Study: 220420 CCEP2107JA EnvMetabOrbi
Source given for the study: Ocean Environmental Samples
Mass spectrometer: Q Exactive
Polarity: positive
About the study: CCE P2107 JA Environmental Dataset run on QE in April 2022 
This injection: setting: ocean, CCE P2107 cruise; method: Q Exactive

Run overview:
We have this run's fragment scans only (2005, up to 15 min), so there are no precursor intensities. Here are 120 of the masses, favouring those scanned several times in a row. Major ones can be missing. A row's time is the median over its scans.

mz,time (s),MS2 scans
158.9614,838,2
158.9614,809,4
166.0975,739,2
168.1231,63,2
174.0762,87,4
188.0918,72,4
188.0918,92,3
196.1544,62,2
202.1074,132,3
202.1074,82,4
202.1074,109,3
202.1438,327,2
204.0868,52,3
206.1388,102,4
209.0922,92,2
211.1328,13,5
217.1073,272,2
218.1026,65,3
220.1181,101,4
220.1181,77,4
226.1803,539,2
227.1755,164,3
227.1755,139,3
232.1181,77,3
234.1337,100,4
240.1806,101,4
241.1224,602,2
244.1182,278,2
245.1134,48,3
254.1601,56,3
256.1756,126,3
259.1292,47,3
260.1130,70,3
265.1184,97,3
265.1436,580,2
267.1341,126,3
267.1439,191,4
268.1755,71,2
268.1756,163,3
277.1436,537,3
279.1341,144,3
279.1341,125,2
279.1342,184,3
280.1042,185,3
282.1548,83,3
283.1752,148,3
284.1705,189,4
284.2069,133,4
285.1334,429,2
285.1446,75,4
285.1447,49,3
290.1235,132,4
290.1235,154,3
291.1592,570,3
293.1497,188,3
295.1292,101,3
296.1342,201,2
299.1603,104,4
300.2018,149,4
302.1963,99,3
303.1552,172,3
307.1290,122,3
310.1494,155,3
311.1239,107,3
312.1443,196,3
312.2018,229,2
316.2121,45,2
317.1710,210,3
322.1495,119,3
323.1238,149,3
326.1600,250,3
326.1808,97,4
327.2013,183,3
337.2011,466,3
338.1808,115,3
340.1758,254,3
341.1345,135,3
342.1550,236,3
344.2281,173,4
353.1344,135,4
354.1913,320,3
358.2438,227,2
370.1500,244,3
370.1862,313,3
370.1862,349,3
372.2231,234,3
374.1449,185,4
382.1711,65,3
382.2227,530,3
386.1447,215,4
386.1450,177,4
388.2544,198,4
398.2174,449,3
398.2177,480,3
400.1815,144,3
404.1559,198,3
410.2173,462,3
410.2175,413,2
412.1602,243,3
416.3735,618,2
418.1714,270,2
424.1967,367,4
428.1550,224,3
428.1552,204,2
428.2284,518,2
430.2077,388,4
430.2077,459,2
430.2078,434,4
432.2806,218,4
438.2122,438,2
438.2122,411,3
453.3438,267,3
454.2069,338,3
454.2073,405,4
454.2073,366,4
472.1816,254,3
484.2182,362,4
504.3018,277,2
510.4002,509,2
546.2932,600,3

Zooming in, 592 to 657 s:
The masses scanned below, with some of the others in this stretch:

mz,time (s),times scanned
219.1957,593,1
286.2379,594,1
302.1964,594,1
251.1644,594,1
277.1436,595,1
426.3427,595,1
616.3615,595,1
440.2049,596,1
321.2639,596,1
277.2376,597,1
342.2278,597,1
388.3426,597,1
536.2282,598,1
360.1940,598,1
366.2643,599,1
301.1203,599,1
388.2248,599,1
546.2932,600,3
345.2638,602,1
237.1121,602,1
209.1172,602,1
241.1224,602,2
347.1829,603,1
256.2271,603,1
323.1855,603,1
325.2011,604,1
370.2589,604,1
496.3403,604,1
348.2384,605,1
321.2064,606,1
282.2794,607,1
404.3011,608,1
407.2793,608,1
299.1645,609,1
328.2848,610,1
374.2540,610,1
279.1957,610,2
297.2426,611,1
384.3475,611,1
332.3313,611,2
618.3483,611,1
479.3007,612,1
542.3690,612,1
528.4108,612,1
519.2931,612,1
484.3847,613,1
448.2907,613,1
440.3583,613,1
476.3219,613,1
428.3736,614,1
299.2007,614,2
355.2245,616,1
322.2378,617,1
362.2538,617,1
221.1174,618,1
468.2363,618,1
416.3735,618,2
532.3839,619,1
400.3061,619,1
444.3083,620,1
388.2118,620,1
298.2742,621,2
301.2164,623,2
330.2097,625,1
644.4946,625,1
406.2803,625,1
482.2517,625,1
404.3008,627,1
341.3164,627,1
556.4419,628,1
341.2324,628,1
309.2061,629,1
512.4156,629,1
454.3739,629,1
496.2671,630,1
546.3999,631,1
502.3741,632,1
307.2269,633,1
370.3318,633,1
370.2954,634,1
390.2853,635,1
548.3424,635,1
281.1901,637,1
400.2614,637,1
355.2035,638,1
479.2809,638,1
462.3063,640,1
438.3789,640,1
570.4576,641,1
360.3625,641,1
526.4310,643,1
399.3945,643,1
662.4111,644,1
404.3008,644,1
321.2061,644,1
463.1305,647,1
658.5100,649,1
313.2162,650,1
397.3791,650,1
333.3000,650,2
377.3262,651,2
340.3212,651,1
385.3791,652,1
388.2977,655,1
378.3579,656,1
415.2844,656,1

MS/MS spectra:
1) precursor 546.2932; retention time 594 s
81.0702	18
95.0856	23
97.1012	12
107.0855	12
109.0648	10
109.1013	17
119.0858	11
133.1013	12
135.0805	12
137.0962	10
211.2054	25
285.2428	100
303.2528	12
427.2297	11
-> A weak lead: SQMG 14:0, C23H44O11S, [M+NH4]+. (p = 0.51).
Annotated peaks: 81.0702 = C6H9+; 95.0856 = C7H11+; 97.1012 = C7H13+; 107.0855 = C8H11+; 109.0648 = C7H9O+; 109.1013 = C8H13+; 119.0858 = C9H11+; 133.1013 = C10H13+; 135.0805 = C9H11O+; 137.0962 = C9H13O+; 211.2054 = C14H27O+; 285.2428 = C17H33O3+; 303.2528 = C17H35O4+

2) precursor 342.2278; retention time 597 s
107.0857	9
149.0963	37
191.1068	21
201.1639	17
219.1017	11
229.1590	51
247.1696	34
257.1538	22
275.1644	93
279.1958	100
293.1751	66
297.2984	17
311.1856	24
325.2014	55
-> C18H32NO5+; most likely C18H28O5 as [M+NH4]+. No structure assigned. (p = 0.99).
Annotated peaks: 107.0857 = C8H11+; 149.0963 = C10H13O+; 201.1639 = C15H21+; 229.1590 = C16H21O+; 247.1696 = C16H23O2+; 257.1538 = C17H21O2+; 275.1644 = C17H23O3+; 279.1958 = C17H27O3+ (CH5NO2 lost); 293.1751 = C17H25O4+; 311.1856 = C17H27O5+ (CH5N lost); 325.2014 = C18H29O5+ (NH3 lost)

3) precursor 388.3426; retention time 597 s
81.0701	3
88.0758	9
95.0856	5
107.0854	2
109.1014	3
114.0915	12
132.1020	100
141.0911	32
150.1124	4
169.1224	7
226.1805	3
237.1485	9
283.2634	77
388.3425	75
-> [M+H]+ of C22H45NO4; a weak lead is 2-[bis(2-hydroxyethyl)amino]ethyl hexadecanoate, CCCCCCCCCCCCCCCC(=O)OCCN(CCO)CCO or something close to it. (p = 0.50). Class: Fatty Acyls.
Annotated peaks: 88.0758 = C4H10NO+; 95.0856 = C7H11+; 114.0915 = C6H12NO+; 132.1020 = C6H14NO2+; 141.0911 = C8H13O2+; 150.1124 = C6H16NO3+; 169.1224 = C10H17O2+; 283.2634 = C18H35O2+; 388.3425 = C22H46NO4+ precursor
Possible structures for C22H45NO4 [M+H]+ (probability): 2-[bis(2-hydroxyethyl)amino]ethyl hexadecanoate, CCCCCCCCCCCCCCCC(=O)OCCN(CCO)CCO: 43%; none of these: 57%

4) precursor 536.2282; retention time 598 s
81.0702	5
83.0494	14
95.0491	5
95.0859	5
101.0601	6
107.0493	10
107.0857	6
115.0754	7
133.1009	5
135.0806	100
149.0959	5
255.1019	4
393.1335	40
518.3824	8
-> C30H34NO8+; most likely C30H30O8 as [M+NH4]+. No structure assigned. (p = 0.95).
Annotated peaks: 81.0702 = C6H9+; 83.0494 = C5H7O+; 95.0491 = C6H7O+; 95.0859 = C7H11+; 101.0601 = C5H9O2+; 107.0493 = C7H7O+; 107.0857 = C8H11+; 115.0754 = C6H11O2+; 133.1009 = C10H13+; 135.0806 = C9H11O+; 149.0959 = C10H13O+; 255.1019 = C16H15O3+; 393.1335 = C23H21O6+

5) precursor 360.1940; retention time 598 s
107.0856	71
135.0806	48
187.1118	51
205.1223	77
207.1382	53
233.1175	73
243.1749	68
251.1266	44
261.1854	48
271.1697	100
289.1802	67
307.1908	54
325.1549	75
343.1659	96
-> The ion is C18H31ClNO4+. (p = 0.91).
Annotated peaks: 107.0856 = C8H11+; 135.0806 = C9H11O+; 187.1118 = C13H15O+; 207.1382 = C13H19O2+; 243.1749 = C17H23O+; 261.1854 = C17H25O2+

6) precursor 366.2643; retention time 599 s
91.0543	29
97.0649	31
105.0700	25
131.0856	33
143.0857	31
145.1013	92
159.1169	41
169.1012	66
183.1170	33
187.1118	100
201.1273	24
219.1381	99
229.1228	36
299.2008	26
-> C21H36NO4+; most likely C21H32O4 as [M+NH4]+. No structure assigned. (p = 0.97).
Annotated peaks: 91.0543 = C7H7+; 97.0649 = C6H9O+; 105.0700 = C8H9+; 131.0856 = C10H11+; 143.0857 = C11H11+; 145.1013 = C11H13+; 159.1169 = C12H15+; 169.1012 = C13H13+; 183.1170 = C14H15+; 187.1118 = C13H15O+; 201.1273 = C14H17O+; 219.1381 = C14H19O2+; 299.2008 = C20H27O2+

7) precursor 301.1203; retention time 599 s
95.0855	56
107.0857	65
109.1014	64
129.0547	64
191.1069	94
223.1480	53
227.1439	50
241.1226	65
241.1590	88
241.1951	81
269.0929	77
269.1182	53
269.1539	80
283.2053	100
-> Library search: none. No formula scored well. By mass alone: 129.0547 C6H9O3+, 109.1014 C8H13+, 107.0857 C8H11+, 95.0855 C7H11+.

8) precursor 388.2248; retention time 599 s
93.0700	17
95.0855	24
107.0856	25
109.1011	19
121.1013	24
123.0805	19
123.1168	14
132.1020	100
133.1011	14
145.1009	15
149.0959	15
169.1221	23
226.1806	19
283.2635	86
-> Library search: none. Tentative formulas, best first: C19H35NO5P+ 0.18. By mass alone: 169.1221 C10H17O2+, 149.0959 C10H13O+, 145.1009 C11H13+, 133.1011 C10H13+, 132.1020 C6H14NO2+, 123.1168 C9H15+, 123.0805 C8H11O+, 121.1013 C9H13+, 109.1011 C8H13+, 107.0856 C8H11+, 95.0855 C7H11+, 93.0700 C7H9+.

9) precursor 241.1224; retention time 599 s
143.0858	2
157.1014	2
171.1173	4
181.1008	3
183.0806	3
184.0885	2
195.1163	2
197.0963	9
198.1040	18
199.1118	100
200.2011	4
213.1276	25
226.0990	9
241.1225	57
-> The ion is C16H17O2+. (p = 1.00).
Annotated peaks: 197.0963 = C14H13O+ (C2H4O lost); 198.1040 = C14H14O+•; 199.1118 = C14H15O+ (C2H2O lost); 213.1276 = C15H17O+ (CO lost); 241.1225 = C16H17O2+ precursor

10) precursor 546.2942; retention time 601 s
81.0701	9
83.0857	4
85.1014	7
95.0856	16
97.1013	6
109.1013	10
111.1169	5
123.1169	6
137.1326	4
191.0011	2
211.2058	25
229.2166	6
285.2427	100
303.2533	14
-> A weak lead: SQMG 14:0, C23H44O11S, [M+NH4]+. (p = 0.67).
Annotated peaks: 81.0701 = C6H9+; 83.0857 = C6H11+; 85.1014 = C6H13+; 95.0856 = C7H11+; 97.1013 = C7H13+; 109.1013 = C8H13+; 111.1169 = C8H15+; 123.1169 = C9H15+; 211.2058 = C14H27O+; 229.2166 = C14H29O2+; 285.2427 = C17H33O3+; 303.2533 = C17H35O4+

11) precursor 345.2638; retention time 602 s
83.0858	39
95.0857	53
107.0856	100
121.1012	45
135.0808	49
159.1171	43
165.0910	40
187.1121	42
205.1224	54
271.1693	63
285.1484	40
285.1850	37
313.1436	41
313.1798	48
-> Ion formula probably C19H37O5+. (p = 0.84).
Annotated peaks: 83.0858 = C6H11+; 95.0857 = C7H11+; 107.0856 = C8H11+; 121.1012 = C9H13+; 135.0808 = C9H11O+; 159.1171 = C12H15+; 165.0910 = C10H13O2+; 187.1121 = C13H15O+

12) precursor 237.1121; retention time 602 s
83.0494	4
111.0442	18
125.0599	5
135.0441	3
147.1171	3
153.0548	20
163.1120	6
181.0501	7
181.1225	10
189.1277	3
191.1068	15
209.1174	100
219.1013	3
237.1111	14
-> The ion is C13H17O4+. (p = 0.99).
Annotated peaks: 111.0442 = C6H7O2+; 125.0599 = C7H9O2+; 153.0548 = C8H9O3+ (C5H8O lost); 163.1120 = C11H15O+ (C2H2O3 lost); 181.0501 = C9H9O4+ (C4H8 lost); 181.1225 = C11H17O2+ (C2O2 lost); 191.1068 = C12H15O2+ (CH2O2 lost); 209.1174 = C12H17O3+ (CO lost); 237.1111 = C13H17O4+ precursor

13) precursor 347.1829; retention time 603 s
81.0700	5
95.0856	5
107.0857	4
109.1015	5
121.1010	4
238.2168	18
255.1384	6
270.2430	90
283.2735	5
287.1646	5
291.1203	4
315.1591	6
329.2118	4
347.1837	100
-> Ion formula probably C18H28NaO5+. This ion alone may not settle the call. Much of the strong signal is not assigned to this ion.

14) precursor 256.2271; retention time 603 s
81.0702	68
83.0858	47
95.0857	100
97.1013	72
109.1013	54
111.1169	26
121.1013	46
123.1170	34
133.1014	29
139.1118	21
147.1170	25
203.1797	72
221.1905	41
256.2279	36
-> The ion is C15H30NO2+. (p = 0.99).
Annotated peaks: 81.0702 = C6H9+; 83.0858 = C6H11+; 95.0857 = C7H11+; 97.1013 = C7H13+; 109.1013 = C8H13+; 111.1169 = C8H15+; 121.1013 = C9H13+; 123.1170 = C9H15+; 133.1014 = C10H13+; 139.1118 = C9H15O+; 203.1797 = C15H23+ (2 H2O + NH3 lost); 221.1905 = C15H25O+ (H2O + NH3 lost); 256.2279 = C15H30NO2+ precursor

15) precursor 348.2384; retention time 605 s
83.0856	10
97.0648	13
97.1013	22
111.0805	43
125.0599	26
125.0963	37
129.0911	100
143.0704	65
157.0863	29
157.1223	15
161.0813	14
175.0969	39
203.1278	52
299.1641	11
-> C17H34NO6+; most likely C17H30O6 as [M+NH4]+. No structure assigned. (p = 0.73).
Annotated peaks: 83.0856 = C6H11+; 97.0648 = C6H9O+; 97.1013 = C7H13+; 111.0805 = C7H11O+; 125.0599 = C7H9O2+; 125.0963 = C8H13O+; 129.0911 = C7H13O2+; 143.0704 = C7H11O3+; 157.0863 = C8H13O3+; 157.1223 = C9H17O2+; 161.0813 = C7H13O4+; 175.0969 = C8H15O4+; 203.1278 = C10H19O4+

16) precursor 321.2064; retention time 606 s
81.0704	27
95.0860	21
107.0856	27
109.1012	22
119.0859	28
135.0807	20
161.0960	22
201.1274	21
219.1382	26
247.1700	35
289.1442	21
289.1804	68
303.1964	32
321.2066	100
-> The ion is C19H29O4+. (p = 1.00).
Annotated peaks: 81.0704 = C6H9+; 95.0860 = C7H11+; 107.0856 = C8H11+; 109.1012 = C8H13+; 119.0859 = C9H11+; 135.0807 = C9H11O+; 161.0960 = C11H13O+; 201.1274 = C14H17O+; 219.1382 = C14H19O2+; 247.1700 = C16H23O2+ (C3H6O2 lost); 289.1804 = C18H25O3+ (CH4O lost); 303.1964 = C19H27O3+ (H2O lost); 321.2066 = C19H29O4+ precursor

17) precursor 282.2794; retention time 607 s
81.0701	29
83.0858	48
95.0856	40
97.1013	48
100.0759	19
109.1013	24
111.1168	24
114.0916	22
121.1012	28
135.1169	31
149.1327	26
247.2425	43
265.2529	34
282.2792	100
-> The ion is C18H36NO+. (p = 1.00). Class: Fatty Acyls.
Annotated peaks: 81.0701 = C6H9+; 83.0858 = C6H11+; 95.0856 = C7H11+; 97.1013 = C7H13+; 100.0759 = C5H10NO+; 109.1013 = C8H13+; 111.1168 = C8H15+; 114.0916 = C6H12NO+; 121.1012 = C9H13+; 135.1169 = C10H15+; 149.1327 = C11H17+; 247.2425 = C18H31+ (H2O + NH3 lost); 265.2529 = C18H33O+ (NH3 lost); 282.2792 = C18H36NO+ precursor

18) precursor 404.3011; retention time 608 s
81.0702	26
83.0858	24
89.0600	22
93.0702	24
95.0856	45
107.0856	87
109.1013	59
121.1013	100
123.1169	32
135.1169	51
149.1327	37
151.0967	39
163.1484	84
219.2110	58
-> Ion formula probably C21H42NO6+. This spectrum alone may not be enough to confirm it. (p = 0.55).
Annotated peaks: 81.0702 = C6H9+; 83.0858 = C6H11+; 93.0702 = C7H9+; 95.0856 = C7H11+; 107.0856 = C8H11+; 109.1013 = C8H13+; 121.1013 = C9H13+; 123.1169 = C9H15+; 135.1169 = C10H15+; 149.1327 = C11H17+; 151.0967 = C6H15O4+; 163.1484 = C12H19+; 219.2110 = C16H27+

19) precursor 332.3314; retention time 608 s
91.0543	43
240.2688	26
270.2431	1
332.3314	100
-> [M]+ of C23H42N; a weak lead is Benzyl-dimethyl-tetradecylammonium, CCCCCCCCCCCCCC[N+](C)(C)Cc1ccccc1 or something close to it. (p = 0.66). Class: Benzene and substituted derivatives.
Annotated peaks: 91.0543 = C7H7+; 240.2688 = C16H34N+ (C7H8 lost); 332.3314 = C23H42N+ precursor
Possible structures for C23H42N [M]+ (probability): Benzyl-dimethyl-tetradecylammonium, CCCCCCCCCCCCCC[N+](C)(C)Cc1ccccc1: 32%; none of these: 68%

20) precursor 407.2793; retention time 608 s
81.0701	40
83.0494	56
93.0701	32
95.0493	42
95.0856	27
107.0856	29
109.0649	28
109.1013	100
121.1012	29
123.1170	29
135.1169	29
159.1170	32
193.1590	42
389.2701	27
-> The ion is C24H39O5+. (p = 1.00).
Annotated peaks: 81.0701 = C6H9+; 83.0494 = C5H7O+; 93.0701 = C7H9+; 95.0493 = C6H7O+; 95.0856 = C7H11+; 107.0856 = C8H11+; 109.0649 = C7H9O+; 109.1013 = C8H13+; 121.1012 = C9H13+; 123.1170 = C9H15+; 135.1169 = C10H15+; 159.1170 = C12H15+; 193.1590 = C13H21O+; 389.2701 = C24H37O4+ (H2O lost)

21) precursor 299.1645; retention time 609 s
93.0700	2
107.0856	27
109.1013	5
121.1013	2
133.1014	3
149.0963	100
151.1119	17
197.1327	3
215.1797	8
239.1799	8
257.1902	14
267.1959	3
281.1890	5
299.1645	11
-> The ion is C19H23O3+. (p = 0.99).
Annotated peaks: 107.0856 = C8H11+; 109.1013 = C8H13+; 149.0963 = C10H13O+; 151.1119 = C10H15O+; 215.1797 = C16H23+ (C3O3 lost); 299.1645 = C19H23O3+ precursor

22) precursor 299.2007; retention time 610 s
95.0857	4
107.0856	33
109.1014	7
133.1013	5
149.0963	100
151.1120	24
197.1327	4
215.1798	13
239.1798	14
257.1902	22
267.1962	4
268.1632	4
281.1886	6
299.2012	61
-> The ion is C20H27O2+. (p = 1.00).
Annotated peaks: 95.0857 = C7H11+; 107.0856 = C8H11+; 109.1014 = C8H13+; 133.1013 = C10H13+; 149.0963 = C10H13O+; 151.1120 = C10H15O+; 215.1798 = C16H23+ (C4H4O2 lost); 239.1798 = C18H23+ (C2H4O2 lost); 257.1902 = C18H25O+ (C2H2O lost); 299.2012 = C20H27O2+ precursor

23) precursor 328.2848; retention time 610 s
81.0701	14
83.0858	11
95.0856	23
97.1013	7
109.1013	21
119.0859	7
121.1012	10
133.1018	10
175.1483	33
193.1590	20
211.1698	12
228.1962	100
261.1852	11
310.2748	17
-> Ion formula probably C19H38NO3+. This spectrum alone may not be enough to confirm it. (p = 0.77).
Annotated peaks: 81.0701 = C6H9+; 83.0858 = C6H11+; 95.0856 = C7H11+; 97.1013 = C7H13+; 109.1013 = C8H13+; 119.0859 = C9H11+; 121.1012 = C9H13+; 133.1018 = C10H13+; 175.1483 = C13H19+; 211.1698 = C13H23O2+; 228.1962 = C13H26NO2+; 310.2748 = C19H36NO2+ (H2O lost)

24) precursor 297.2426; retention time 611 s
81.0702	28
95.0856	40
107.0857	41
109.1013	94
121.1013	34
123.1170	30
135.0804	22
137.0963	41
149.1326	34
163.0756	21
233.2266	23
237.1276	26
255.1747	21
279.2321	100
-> The ion is C18H33O3+. (p = 1.00).
Annotated peaks: 81.0702 = C6H9+; 95.0856 = C7H11+; 107.0857 = C8H11+; 109.1013 = C8H13+; 121.1013 = C9H13+; 123.1170 = C9H15+; 135.0804 = C9H11O+; 137.0963 = C9H13O+; 149.1326 = C11H17+; 233.2266 = C17H29+ (CH2O2 + H2O lost); 279.2321 = C18H31O2+ (H2O lost)

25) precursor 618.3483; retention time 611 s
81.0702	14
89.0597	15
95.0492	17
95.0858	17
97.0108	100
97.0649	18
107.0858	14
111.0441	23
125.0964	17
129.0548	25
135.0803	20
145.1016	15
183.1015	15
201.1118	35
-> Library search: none. No formula scored well. By mass alone: 145.1016 C11H13+, 135.0803 C9H11O+, 129.0548 C6H9O3+, 125.0964 C8H13O+, 111.0441 C6H7O2+, 107.0858 C8H11+, 97.0649 C6H9O+, 95.0858 C7H11+, 95.0492 C6H7O+, 89.0597 C4H9O2+, 81.0702 C6H9+.

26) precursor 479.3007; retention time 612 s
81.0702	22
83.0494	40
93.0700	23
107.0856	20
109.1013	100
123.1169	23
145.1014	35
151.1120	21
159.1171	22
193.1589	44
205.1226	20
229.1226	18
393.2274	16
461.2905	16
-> The ion is C27H43O7+. (p = 1.00).
Annotated peaks: 81.0702 = C6H9+; 83.0494 = C5H7O+; 93.0700 = C7H9+; 107.0856 = C8H11+; 109.1013 = C8H13+; 123.1169 = C9H15+; 145.1014 = C11H13+; 151.1120 = C10H15O+; 159.1171 = C12H15+; 193.1589 = C13H21O+; 205.1226 = C13H17O2+; 229.1226 = C15H17O2+; 393.2274 = C22H33O6+ (C5H10O lost); 461.2905 = C27H41O6+ (H2O lost)

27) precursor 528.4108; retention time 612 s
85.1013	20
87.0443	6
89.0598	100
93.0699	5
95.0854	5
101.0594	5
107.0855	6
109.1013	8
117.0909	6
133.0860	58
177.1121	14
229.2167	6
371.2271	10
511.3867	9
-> C26H58NO9+; most likely C26H54O9 as [M+NH4]+. No structure assigned. (p = 0.97). Class: Organooxygen compounds.
Annotated peaks: 85.1013 = C6H13+; 87.0443 = C4H7O2+; 89.0598 = C4H9O2+; 93.0699 = C7H9+; 95.0854 = C7H11+; 101.0594 = C5H9O2+; 107.0855 = C8H11+; 109.1013 = C8H13+; 117.0909 = C6H13O2+; 133.0860 = C6H13O3+; 177.1121 = C8H17O4+; 229.2167 = C14H29O2+; 371.2271 = C16H35O9+
Possible structures for C26H54O9 [M+NH4]+ (probability): CCCCCCCCCCOCCOCCOCCOCCOCCOCCOCCOCCO: 46%; CC(C)CCCCCCCOCCOCCOCCOCCOCCOCCOCCOCCO: 5%; none of these: 49%

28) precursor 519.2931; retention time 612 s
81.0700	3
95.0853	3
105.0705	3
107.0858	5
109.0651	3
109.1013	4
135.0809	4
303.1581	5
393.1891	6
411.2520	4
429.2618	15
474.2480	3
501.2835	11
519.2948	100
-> Ion formula probably C27H44NaO8+. (p = 0.80).
Annotated peaks: 81.0700 = C6H9+; 95.0853 = C7H11+; 105.0705 = C8H9+; 107.0858 = C8H11+; 109.0651 = C7H9O+; 109.1013 = C8H13+; 135.0809 = C9H11O+; 303.1581 = C16H24NaO4+; 393.1891 = C19H30NaO7+; 411.2520 = C24H36NaO4+; 429.2618 = C24H38NaO5+ (C3H6O3 lost); 501.2835 = C27H42NaO7+ (H2O lost); 519.2948 = C27H44NaO8+ precursor

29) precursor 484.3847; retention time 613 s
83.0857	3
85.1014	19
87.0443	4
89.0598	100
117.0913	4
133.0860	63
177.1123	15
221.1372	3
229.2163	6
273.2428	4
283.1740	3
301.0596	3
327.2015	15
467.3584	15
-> C24H54NO8+; most likely C24H50O8 as [M+NH4]+. No structure assigned. (p = 0.99). Class: Organooxygen compounds.
Annotated peaks: 85.1014 = C6H13+; 87.0443 = C4H7O2+; 89.0598 = C4H9O2+; 117.0913 = C6H13O2+; 133.0860 = C6H13O3+; 177.1123 = C8H17O4+; 229.2163 = C14H29O2+; 327.2015 = C14H31O8+; 467.3584 = C24H51O8+ (NH3 lost)
Possible structures for C24H50O8 [M+NH4]+ (probability): CCCCCCCCCCOCCOCCOCCOCCOCCOCCOCCO: 50%; none of these: 50%

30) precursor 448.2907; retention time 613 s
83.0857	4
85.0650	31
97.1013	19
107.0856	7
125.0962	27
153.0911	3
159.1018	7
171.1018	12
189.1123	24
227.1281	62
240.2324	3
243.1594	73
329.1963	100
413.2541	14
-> C22H42NO8+; most likely C22H38O8 as [M+NH4]+. No structure assigned. (p = 0.99).
Annotated peaks: 83.0857 = C6H11+; 85.0650 = C5H9O+; 97.1013 = C7H13+; 107.0856 = C8H11+; 125.0962 = C8H13O+; 159.1018 = C8H15O3+; 171.1018 = C9H15O3+; 189.1123 = C9H17O4+; 227.1281 = C12H19O4+; 243.1594 = C13H23O4+; 329.1963 = C17H29O6+; 413.2541 = C22H37O7+ (H2O + NH3 lost)

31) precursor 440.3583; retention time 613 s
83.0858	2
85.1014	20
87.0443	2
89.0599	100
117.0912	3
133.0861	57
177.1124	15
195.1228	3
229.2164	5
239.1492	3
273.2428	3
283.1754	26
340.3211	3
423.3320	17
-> C22H50NO7+; most likely C22H46O7 as [M+NH4]+. No structure assigned. (p = 0.99). Class: Organooxygen compounds.
Annotated peaks: 85.1014 = C6H13+; 89.0599 = C4H9O2+; 133.0861 = C6H13O3+; 177.1124 = C8H17O4+; 229.2164 = C14H29O2+; 283.1754 = C12H27O7+; 423.3320 = C22H47O7+ (NH3 lost)
Possible structures for C22H46O7 [M+NH4]+ (probability): CCCCCCCCCCOCCOCCOCCOCCOCCOCCO: 45%; CC(C)CCCCCCCOCCOCCOCCOCCOCCOCCO: 6%; none of these: 49%

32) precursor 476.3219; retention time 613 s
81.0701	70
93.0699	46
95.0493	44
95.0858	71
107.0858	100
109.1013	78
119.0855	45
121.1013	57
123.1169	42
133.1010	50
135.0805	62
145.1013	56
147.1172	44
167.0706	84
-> Ion formula probably C24H46NO8+. (p = 0.88).
Annotated peaks: 81.0701 = C6H9+; 93.0699 = C7H9+; 95.0493 = C6H7O+; 95.0858 = C7H11+; 107.0858 = C8H11+; 109.1013 = C8H13+; 119.0855 = C9H11+; 121.1013 = C9H13+; 123.1169 = C9H15+; 133.1010 = C10H13+; 135.0805 = C9H11O+; 145.1013 = C11H13+; 147.1172 = C11H15+; 167.0706 = C9H11O3+

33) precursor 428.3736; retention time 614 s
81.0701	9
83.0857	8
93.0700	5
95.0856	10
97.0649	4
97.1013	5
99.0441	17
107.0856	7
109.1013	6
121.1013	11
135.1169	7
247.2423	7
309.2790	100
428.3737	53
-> The ion is C25H50NO4+. (p = 0.91).
Annotated peaks: 81.0701 = C6H9+; 83.0857 = C6H11+; 93.0700 = C7H9+; 95.0856 = C7H11+; 97.1013 = C7H13+; 99.0441 = C5H7O2+; 107.0856 = C8H11+; 109.1013 = C8H13+; 121.1013 = C9H13+; 135.1169 = C10H15+; 309.2790 = C20H37O2+; 428.3737 = C25H50NO4+ precursor

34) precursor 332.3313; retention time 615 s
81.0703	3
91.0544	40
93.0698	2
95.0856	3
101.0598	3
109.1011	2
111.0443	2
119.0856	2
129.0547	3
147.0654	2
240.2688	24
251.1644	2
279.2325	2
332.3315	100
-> [M]+ of C23H42N: Benzyl-dimethyl-tetradecylammonium, CCCCCCCCCCCCCC[N+](C)(C)Cc1ccccc1, or an isomer much like it. (p = 0.90). Class: Benzene and substituted derivatives.
Annotated peaks: 81.0703 = C6H9+; 91.0544 = C7H7+; 93.0698 = C7H9+; 95.0856 = C7H11+; 109.1011 = C8H13+; 119.0856 = C9H11+; 240.2688 = C16H34N+ (C7H8 lost); 332.3315 = C23H42N+ precursor

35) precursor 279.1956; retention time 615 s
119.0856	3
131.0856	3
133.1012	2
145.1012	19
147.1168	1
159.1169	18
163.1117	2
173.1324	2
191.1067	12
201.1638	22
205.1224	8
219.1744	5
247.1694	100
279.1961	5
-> The ion is C17H27O3+. (p = 1.00).
Annotated peaks: 145.1012 = C11H13+; 159.1169 = C12H15+; 191.1067 = C12H15O2+ (C5H12O lost); 201.1638 = C15H21+ (C2H6O3 lost); 205.1224 = C13H17O2+ (C4H10O lost); 219.1744 = C15H23O+ (C2H4O2 lost); 247.1694 = C16H23O2+ (CH4O lost); 279.1961 = C17H27O3+ precursor

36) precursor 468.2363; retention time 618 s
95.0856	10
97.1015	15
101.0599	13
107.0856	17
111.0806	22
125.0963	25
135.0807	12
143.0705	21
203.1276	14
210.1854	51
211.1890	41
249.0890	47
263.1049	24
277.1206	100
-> Ion formula probably C21H39ClNO8+. (p = 0.71).
Annotated peaks: 95.0856 = C7H11+; 97.1015 = C7H13+; 101.0599 = C5H9O2+; 107.0856 = C8H11+; 111.0806 = C7H11O+; 125.0963 = C8H13O+; 135.0807 = C9H11O+; 143.0705 = C7H11O3+; 203.1276 = C10H19O4+; 210.1854 = C13H24NO+; 249.0890 = C11H18ClO4+; 263.1049 = C12H20ClO4+; 277.1206 = C13H22ClO4+

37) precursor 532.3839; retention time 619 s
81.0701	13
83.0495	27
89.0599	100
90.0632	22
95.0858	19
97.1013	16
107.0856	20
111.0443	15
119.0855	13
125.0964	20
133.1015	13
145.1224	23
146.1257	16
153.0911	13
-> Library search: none. Tentative formulas, best first: C28H54NO8+ 0.58. Assuming C28H54NO8+: assigned ions: 153.0911 C9H13O2+, 145.1224 C8H17O2+, 133.1015 C10H13+, 125.0964 C8H13O+, 119.0855 C9H11+, 111.0443 C6H7O2+, 107.0856 C8H11+, 97.1013 C7H13+, 95.0858 C7H11+, 83.0495 C5H7O+, 81.0701 C6H9+.

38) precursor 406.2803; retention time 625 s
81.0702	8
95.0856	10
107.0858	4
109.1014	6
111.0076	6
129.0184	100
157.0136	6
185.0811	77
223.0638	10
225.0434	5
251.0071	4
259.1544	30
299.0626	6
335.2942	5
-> [M+NH4]+ of C20H36O7; a weak lead is CCCCCCOC(=O)C(O)(CC(=O)OCCCC)CC(=O)OCCCC or something close to it. (p = 0.53).
Annotated peaks: 81.0702 = C6H9+; 95.0856 = C7H11+; 107.0858 = C8H11+; 109.1014 = C8H13+; 111.0076 = C5H3O3+; 129.0184 = C5H5O4+; 157.0136 = C6H5O5+; 185.0811 = C9H13O4+; 259.1544 = C13H23O5+
Possible structures for C20H36O7 [M+NH4]+ (probability): CCCCCCOC(=O)C(O)(CC(=O)OCCCC)CC(=O)OCCCC: 25%; CCCCCCOC(=O)CC(O)(CC(=O)OCCCC)C(=O)OCCCC (in silico): 10%; none of these: 65%

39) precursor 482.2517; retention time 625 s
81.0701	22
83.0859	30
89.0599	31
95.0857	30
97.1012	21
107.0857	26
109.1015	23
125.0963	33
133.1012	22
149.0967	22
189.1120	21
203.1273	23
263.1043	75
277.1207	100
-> Ion formula probably C22H41ClNO8+. (p = 0.53).
Annotated peaks: 81.0701 = C6H9+; 83.0859 = C6H11+; 89.0599 = C4H9O2+; 95.0857 = C7H11+; 97.1012 = C7H13+; 107.0857 = C8H11+; 109.1015 = C8H13+; 125.0963 = C8H13O+; 133.1012 = C10H13+; 149.0967 = C10H13O+; 189.1120 = C9H17O4+; 203.1273 = C10H19O4+; 263.1043 = C12H20ClO4+; 277.1207 = C13H22ClO4+

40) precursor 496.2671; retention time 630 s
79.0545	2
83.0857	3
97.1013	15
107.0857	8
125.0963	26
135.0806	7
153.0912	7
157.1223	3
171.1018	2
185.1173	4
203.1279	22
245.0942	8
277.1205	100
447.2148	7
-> C23H43ClNO8+; most likely C23H39ClO8 as [M+NH4]+. No structure assigned. (p = 0.78).
Annotated peaks: 97.1013 = C7H13+; 107.0857 = C8H11+; 125.0963 = C8H13O+; 135.0806 = C9H11O+; 153.0912 = C9H13O2+; 185.1173 = C10H17O3+; 203.1279 = C10H19O4+; 245.0942 = C12H18ClO3+; 277.1205 = C13H22ClO4+; 447.2148 = C22H36ClO7+

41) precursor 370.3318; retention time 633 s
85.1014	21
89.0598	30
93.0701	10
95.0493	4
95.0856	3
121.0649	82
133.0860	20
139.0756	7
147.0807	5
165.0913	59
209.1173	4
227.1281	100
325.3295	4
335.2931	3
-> Ion formula probably C22H44NO3+. (p = 0.69).
Annotated peaks: 85.1014 = C6H13+; 93.0701 = C7H9+; 95.0493 = C6H7O+; 121.0649 = C8H9O+; 139.0756 = C8H11O2+; 147.0807 = C10H11O+; 165.0913 = C10H13O2+

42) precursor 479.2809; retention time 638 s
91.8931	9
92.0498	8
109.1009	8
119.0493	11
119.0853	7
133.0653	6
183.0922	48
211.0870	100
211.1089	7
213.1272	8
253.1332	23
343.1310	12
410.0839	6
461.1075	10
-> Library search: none. Tentative formulas, best first: C31H35N4O+ 0.16. By mass alone: 119.0853 C9H11+, 109.1009 C8H13+, 92.0498 C6H6N+.

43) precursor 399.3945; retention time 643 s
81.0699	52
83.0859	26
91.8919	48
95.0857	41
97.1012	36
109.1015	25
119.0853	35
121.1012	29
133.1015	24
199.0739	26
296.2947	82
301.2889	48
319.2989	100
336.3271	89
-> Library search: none. No formula scored well. By mass alone: 133.1015 C10H13+, 121.1012 C9H13+, 119.0853 C9H11+, 109.1015 C8H13+, 97.1012 C7H13+, 95.0857 C7H11+, 83.0859 C6H11+, 81.0699 C6H9+.

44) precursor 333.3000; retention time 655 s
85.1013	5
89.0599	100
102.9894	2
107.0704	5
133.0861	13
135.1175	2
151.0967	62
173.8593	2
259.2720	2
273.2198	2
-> [M+H]+ of C19H40O4; a weak lead is 2-[2-(2-tridecoxyethoxy)ethoxy]ethanol, CCCCCCCCCCCCCOCCOCCOCCO or something close to it. (p = 0.61). Class: Organooxygen compounds.
Annotated peaks: 85.1013 = C6H13+; 107.0704 = C4H11O3+; 151.0967 = C6H15O4+

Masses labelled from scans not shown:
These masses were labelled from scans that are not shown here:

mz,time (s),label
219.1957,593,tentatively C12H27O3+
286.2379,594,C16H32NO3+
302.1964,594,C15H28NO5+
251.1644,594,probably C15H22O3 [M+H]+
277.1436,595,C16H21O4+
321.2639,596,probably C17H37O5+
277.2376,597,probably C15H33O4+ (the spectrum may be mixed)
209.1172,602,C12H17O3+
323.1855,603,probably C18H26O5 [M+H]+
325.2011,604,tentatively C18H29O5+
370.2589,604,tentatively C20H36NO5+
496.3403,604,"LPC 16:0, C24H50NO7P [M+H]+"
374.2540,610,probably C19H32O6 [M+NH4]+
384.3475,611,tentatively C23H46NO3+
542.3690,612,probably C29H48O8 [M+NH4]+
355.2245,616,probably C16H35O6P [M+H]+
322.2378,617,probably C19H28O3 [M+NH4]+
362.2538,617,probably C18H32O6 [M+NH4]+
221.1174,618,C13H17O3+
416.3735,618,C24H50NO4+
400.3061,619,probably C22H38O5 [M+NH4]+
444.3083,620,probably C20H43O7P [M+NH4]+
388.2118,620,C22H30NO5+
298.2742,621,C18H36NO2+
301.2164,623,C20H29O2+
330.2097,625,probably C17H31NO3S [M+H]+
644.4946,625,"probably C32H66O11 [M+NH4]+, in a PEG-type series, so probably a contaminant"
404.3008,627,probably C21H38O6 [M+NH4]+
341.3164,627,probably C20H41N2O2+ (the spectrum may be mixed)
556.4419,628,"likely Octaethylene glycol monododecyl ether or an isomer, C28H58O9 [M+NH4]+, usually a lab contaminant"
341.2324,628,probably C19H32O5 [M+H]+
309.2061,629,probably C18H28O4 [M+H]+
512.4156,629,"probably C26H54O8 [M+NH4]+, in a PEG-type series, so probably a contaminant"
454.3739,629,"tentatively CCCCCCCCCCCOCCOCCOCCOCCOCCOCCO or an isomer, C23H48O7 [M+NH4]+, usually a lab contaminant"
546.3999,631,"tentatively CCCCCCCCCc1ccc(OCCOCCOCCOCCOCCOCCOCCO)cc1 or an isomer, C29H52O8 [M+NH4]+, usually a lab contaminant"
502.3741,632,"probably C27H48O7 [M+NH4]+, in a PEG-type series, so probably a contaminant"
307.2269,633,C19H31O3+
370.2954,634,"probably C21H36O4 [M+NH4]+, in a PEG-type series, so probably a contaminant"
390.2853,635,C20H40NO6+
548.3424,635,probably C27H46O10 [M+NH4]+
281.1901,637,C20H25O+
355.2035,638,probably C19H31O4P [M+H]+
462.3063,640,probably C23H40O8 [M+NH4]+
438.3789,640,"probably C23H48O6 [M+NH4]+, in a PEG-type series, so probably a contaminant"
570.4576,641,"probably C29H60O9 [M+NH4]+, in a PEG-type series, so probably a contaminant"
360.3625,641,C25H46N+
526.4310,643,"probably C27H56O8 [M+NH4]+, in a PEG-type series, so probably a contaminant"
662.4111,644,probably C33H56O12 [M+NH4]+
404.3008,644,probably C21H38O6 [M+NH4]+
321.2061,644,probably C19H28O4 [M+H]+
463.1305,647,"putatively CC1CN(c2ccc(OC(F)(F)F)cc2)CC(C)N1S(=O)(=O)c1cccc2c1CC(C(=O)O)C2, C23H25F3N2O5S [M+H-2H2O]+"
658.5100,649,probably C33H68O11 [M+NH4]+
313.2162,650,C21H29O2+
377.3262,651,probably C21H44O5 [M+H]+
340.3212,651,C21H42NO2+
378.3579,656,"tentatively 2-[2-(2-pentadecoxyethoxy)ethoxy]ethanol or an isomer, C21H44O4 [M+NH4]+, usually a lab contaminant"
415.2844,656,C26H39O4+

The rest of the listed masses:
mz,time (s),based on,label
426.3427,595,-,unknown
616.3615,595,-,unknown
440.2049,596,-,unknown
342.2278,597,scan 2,probably C18H28O5 [M+NH4]+
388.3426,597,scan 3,"tentatively 2-[bis(2-hydroxyethyl)amino]ethyl hexadecanoate or an isomer, C22H45NO4 [M+H]+, usually a lab contaminant"
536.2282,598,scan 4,probably C30H30O8 [M+NH4]+
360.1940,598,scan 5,C18H31ClNO4+
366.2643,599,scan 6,probably C21H32O4 [M+NH4]+
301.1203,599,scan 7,unknown
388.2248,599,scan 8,unknown
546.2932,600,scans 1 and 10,"tentatively SQMG 14:0, C23H44O11S [M+NH4]+"
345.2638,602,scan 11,tentatively C19H37O5+
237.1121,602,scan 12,C13H17O4+
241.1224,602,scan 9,C16H17O2+
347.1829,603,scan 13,tentatively C18H28NaO5+ (the spectrum may be mixed)
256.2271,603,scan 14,C15H30NO2+
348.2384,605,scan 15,probably C17H30O6 [M+NH4]+
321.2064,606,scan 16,C19H29O4+
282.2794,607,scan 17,C18H36NO+
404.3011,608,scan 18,tentatively C21H42NO6+
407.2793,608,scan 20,C24H39O5+
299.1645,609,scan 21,C19H23O3+
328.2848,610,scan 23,tentatively C19H38NO3+
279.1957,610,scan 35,C17H27O3+
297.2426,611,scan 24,C18H33O3+
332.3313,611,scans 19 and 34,"Benzyl-dimethyl-tetradecylammonium or an isomer, C23H42N [M]+, usually a lab contaminant"
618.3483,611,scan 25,unknown
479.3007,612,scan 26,C27H43O7+
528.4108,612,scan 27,probably C26H54O9 [M+NH4]+
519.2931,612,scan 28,tentatively C27H44NaO8+
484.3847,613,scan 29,probably C24H50O8 [M+NH4]+
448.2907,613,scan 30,probably C22H38O8 [M+NH4]+
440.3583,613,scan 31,probably C22H46O7 [M+NH4]+
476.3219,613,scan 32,tentatively C24H46NO8+
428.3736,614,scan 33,C25H50NO4+
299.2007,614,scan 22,C20H27O2+
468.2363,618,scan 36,tentatively C21H39ClNO8+
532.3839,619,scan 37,unknown
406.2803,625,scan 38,"tentatively CCCCCCOC(=O)C(O)(CC(=O)OCCCC)CC(=O)OCCCC or an isomer, C20H36O7 [M+NH4]+, usually a lab contaminant"
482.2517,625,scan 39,tentatively C22H41ClNO8+
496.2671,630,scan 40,probably C23H39ClO8 [M+NH4]+
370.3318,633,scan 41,tentatively C22H44NO3+
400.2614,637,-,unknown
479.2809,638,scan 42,unknown
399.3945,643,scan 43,unknown
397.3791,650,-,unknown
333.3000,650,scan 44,"tentatively 2-[2-(2-tridecoxyethoxy)ethoxy]ethanol or an isomer, C19H40O4 [M+H]+, usually a lab contaminant"
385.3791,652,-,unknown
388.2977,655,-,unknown